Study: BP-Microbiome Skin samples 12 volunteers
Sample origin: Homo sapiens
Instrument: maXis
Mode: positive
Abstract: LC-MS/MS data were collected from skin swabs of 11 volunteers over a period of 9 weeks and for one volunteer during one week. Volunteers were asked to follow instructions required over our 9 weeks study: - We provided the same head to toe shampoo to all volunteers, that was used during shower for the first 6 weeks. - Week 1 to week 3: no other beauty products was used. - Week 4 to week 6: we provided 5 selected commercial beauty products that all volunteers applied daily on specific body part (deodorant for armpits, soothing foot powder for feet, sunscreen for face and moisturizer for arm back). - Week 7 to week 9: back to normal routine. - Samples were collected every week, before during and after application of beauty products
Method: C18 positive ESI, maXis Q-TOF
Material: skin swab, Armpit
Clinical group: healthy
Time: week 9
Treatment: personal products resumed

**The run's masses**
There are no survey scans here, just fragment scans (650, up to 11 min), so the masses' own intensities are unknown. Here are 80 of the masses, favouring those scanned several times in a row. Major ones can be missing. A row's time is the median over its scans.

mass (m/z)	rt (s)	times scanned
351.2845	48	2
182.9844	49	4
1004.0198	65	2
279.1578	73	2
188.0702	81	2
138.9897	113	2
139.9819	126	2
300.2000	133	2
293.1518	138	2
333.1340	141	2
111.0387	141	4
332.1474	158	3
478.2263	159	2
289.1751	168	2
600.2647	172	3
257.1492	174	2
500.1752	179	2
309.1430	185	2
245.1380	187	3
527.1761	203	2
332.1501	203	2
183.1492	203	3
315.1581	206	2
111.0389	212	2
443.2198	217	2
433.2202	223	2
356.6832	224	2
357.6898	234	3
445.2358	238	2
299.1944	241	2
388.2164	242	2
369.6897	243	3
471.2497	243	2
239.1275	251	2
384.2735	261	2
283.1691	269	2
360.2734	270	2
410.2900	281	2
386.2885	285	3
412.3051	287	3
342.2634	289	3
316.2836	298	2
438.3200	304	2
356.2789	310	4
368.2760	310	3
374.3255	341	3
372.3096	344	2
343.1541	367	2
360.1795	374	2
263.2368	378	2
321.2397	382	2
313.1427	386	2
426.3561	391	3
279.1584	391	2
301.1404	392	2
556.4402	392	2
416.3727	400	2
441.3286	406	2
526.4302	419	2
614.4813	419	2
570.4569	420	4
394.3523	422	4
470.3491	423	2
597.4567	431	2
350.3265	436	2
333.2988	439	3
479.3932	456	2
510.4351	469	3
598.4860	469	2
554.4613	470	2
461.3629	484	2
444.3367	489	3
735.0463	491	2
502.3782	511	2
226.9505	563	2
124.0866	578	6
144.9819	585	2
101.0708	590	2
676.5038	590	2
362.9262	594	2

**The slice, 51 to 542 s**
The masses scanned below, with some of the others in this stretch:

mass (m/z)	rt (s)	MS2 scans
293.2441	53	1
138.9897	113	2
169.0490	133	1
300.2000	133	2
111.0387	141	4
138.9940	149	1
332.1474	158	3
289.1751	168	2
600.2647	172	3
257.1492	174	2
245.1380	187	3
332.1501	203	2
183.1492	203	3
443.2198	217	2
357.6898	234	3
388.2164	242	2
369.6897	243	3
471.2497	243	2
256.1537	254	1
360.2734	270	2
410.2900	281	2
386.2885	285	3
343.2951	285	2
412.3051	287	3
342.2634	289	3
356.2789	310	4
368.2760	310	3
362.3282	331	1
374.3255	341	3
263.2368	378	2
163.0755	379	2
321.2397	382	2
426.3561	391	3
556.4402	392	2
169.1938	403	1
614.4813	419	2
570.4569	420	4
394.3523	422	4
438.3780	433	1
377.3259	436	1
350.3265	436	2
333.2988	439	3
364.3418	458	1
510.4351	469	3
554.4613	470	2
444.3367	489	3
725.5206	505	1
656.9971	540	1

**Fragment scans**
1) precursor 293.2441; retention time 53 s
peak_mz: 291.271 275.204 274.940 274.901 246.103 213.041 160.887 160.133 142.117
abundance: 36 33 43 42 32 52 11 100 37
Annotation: [M+H]+ of C14H32N2O4; best candidate, uncertain: Edetol, CC(O)CN(CCN(CC(C)O)CC(C)O)CC(C)O. Some main peaks are unassigned, so the spectrum may be mixed.

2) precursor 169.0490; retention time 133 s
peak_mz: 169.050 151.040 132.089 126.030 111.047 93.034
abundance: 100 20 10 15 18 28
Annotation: Assigned ions: 151.040 C8H7O3+, 93.034 C6H5O+. C8H9O4+; most likely C8H8O4 as [M+H]+. No structure assigned. (p = 0.93).
Possible structures for C8H8O4 [M+H]+ (probability): 3-Methoxysalicylic acid, COc1cccc(C(=O)O)c1O (0.34); 3-[cyclopropyl(hydroxy)methylidene]oxolane-2,4-dione, O=C1COC(=O)C1=C(O)C1CC1 (0.06); none of these (0.60)

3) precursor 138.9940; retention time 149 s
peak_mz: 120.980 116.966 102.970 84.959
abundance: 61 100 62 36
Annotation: Reads as calcium adduct ion (CaCH7O5+). (p = 0.86)

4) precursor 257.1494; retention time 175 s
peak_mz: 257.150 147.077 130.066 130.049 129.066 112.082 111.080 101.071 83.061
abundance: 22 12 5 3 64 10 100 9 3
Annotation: Peaks explained: 147.077 C5H11N2O3+, 129.066 C5H9N2O2+, 111.080 C7H11O+, 101.071 C4H9N2O+. C12H21N2O4+; most likely C12H20N2O4 as [M+H]+. No structure assigned. (p = 0.97) Class: Carboxylic acids and derivatives.

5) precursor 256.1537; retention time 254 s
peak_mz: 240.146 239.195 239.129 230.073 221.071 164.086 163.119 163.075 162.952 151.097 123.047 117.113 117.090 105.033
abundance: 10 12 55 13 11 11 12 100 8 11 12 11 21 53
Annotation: Fragments: 239.129 C13H19O4+, 163.075 C10H11O2+, 105.033 C7H5O+. C13H22NO4+; most likely C13H18O4 as [M+NH4]+. No structure assigned. (p = 0.94). Class: Benzene and substituted derivatives.
Possible structures for C13H18O4 [M+NH4]+ (probability): COCCOCCCOC(=O)c1ccccc1 (in silico) (0.06); 1-(1-hydroxypropan-2-yloxy)propan-2-yl benzoate, CC(CO)OCC(C)OC(=O)c1ccccc1 (0.04); 2-(1-hydroxypropan-2-yloxy)propyl benzoate, CC(CO)OC(C)COC(=O)c1ccccc1 (0.03); none of these (0.87)

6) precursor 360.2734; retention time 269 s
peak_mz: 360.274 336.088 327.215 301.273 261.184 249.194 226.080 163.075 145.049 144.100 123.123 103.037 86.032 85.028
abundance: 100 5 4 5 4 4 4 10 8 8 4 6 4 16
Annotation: Fragment formulas: 163.075 C10H11O2+, 85.028 C4H5O2+. CAR 12:0;O, C19H37NO5, [M+H]+; acylcarnitine by its class-specific fragments.

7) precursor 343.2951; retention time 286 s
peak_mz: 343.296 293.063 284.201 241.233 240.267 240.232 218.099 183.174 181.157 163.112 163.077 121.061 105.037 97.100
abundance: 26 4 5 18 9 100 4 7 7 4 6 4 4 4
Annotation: Composition C19H39N2O3+; not identified further. (p = 0.98) Class: Carboxylic acids and derivatives.

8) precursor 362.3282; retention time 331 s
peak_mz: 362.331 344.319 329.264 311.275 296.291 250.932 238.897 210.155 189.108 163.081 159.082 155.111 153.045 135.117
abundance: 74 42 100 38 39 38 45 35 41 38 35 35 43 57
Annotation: Precursor loses H2O to 344.319. Fragments with one fitting formula: 135.117 C10H15+. No formula scored well. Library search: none.

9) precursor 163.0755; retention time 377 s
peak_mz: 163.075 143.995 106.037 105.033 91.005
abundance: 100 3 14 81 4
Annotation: C10H11O2+; most likely C10H10O2 as [M+H]+. No structure assigned. (p = 0.96).
Possible structures for C10H10O2 [M+H]+ (probability): Benzoylacetone, CC(=O)CC(=O)c1ccccc1 (0.44); 1-(7-methoxycyclohepta-1,3,4,6-tetraen-1-yl)ethanone, COC1=CC=C=CC=C1C(C)=O (0.15); Allyl benzoate, C=CCOC(=O)c1ccccc1 (0.13); none of these (0.28)

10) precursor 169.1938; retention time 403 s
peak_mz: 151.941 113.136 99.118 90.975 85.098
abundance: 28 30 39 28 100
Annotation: Best ion formula, uncertain: C12H25+. This scan alone may not settle the call. Some main peaks are unassigned, so the spectrum may be mixed.

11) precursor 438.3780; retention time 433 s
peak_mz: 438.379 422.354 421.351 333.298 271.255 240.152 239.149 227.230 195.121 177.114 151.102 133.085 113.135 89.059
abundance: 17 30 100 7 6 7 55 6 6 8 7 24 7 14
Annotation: Assigned ions: 421.351 C23H49O6+, 239.149 C10H23O6+. C23H52NO6+; most likely C23H48O6 as [M+NH4]+. No structure assigned. (p = 0.93). Class: Organooxygen compounds.
Possible structures for C23H48O6 [M+NH4]+ (probability): 2-[2-[2-[2-(2-tridecoxyethoxy)ethoxy]ethoxy]ethoxy]ethanol, CCCCCCCCCCCCCOCCOCCOCCOCCOCCO (0.37); CCCCCCCCCCC(C)COCCOCCOCCOCCOCCO (in silico) (0.03); none of these (0.60)

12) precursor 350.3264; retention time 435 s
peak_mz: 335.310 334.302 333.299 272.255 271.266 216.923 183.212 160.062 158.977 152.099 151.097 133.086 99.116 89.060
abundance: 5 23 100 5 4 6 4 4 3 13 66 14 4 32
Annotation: Assigned ions: 333.299 C19H41O4+, 151.097 C6H15O4+. C19H44NO4+; most likely C19H40O4 as [M+NH4]+. No structure assigned. (p = 0.93).
Possible structures for C19H40O4 [M+NH4]+ (probability): 2-[2-(2-tridecoxyethoxy)ethoxy]ethanol, CCCCCCCCCCCCCOCCOCCOCCO (0.50); none of these (0.50)

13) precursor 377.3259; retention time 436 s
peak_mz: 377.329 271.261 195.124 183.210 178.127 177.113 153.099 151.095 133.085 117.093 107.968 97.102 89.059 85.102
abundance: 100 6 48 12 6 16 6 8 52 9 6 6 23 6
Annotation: C21H45O5+; most likely C21H44O5 as [M+H]+. No structure assigned. (p = 0.92). Class: Organooxygen compounds.
Possible structures for C21H44O5 [M+H]+ (probability): 2-[2-[2-(2-tridecoxyethoxy)ethoxy]ethoxy]ethanol, CCCCCCCCCCCCCOCCOCCOCCOCCO (0.43); 2-[2-[2-[2-(11-methyldodecoxy)ethoxy]ethoxy]ethoxy]ethanol, CC(C)CCCCCCCCCCOCCOCCOCCOCCO (0.05); none of these (0.52)

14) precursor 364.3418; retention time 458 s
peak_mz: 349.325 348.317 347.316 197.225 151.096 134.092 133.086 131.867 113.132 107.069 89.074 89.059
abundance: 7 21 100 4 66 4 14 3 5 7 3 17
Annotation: C20H46NO4+; most likely C20H42O4 as [M+NH4]+. No structure assigned. (p = 0.95).
Possible structures for C20H42O4 [M+NH4]+ (probability): 2-[2-(2-tetradecoxyethoxy)ethoxy]ethanol, CCCCCCCCCCCCCCOCCOCCOCCO (0.47); none of these (0.53)

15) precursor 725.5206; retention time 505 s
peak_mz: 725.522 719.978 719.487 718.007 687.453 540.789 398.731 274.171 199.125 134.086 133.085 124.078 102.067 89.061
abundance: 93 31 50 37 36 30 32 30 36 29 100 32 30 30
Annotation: No formula scored well. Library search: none.

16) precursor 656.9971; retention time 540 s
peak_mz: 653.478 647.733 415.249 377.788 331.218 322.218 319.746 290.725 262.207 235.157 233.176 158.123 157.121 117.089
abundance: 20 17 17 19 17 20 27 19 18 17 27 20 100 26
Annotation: No formula scored well. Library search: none.

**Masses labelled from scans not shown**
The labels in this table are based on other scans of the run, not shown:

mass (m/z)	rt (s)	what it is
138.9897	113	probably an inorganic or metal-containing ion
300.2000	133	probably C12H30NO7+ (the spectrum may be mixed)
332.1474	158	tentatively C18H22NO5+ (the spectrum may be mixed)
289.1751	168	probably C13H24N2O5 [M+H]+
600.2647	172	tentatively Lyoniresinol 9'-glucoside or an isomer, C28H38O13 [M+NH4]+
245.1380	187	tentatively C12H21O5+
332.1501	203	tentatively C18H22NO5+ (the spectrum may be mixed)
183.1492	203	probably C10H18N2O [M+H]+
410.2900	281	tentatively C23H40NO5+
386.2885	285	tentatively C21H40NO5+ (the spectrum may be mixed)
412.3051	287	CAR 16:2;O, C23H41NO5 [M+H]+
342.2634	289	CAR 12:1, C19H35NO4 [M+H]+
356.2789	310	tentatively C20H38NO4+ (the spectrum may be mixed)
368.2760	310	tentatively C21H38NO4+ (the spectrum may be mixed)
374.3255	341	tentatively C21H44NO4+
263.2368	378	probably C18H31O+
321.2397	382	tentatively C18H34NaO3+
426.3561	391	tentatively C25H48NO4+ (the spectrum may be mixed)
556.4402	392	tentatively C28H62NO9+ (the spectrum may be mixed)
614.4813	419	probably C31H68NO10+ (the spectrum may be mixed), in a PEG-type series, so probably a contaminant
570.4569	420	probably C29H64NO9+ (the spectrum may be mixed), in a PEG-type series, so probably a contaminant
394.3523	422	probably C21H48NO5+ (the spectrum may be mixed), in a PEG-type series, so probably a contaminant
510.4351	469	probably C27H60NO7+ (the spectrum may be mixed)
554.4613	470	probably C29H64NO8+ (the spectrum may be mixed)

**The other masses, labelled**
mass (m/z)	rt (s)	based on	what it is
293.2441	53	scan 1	tentatively Edetol, C14H32N2O4 [M+H]+ (the spectrum may be mixed), usually a lab contaminant
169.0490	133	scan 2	probably C8H8O4 [M+H]+
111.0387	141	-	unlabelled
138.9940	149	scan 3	probably a calcium adduct ion
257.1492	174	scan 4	probably C12H20N2O4 [M+H]+
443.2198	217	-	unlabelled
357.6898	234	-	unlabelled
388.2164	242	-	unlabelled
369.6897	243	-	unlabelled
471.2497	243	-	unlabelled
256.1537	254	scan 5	probably C13H18O4 [M+NH4]+
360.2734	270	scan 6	CAR 12:0;O, C19H37NO5 [M+H]+
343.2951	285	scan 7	C19H39N2O3+
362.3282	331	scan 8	unlabelled
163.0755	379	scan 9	probably C10H10O2 [M+H]+
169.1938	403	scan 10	tentatively C12H25+ (the spectrum may be mixed)
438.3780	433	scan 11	probably C23H48O6 [M+NH4]+, in a PEG-type series, so probably a contaminant
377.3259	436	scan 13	probably C21H44O5 [M+H]+, in a PEG-type series, so probably a contaminant
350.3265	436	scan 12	probably C19H40O4 [M+NH4]+, in a PEG-type series, so probably a contaminant
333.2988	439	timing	probably [M+H]+ of the molecule that gives 350.3265 (C19H40O4), in a PEG-type series, so probably a contaminant
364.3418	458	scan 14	probably C20H42O4 [M+NH4]+
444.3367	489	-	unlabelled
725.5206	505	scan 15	unlabelled
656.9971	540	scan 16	unlabelled

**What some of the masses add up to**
- At 436 s, 2 masses probably come from one molecule, C19H40O4, in a PEG-type series, so probably a contaminant: 350.3265 [M+NH4]+ and 333.2988 [M+H]+.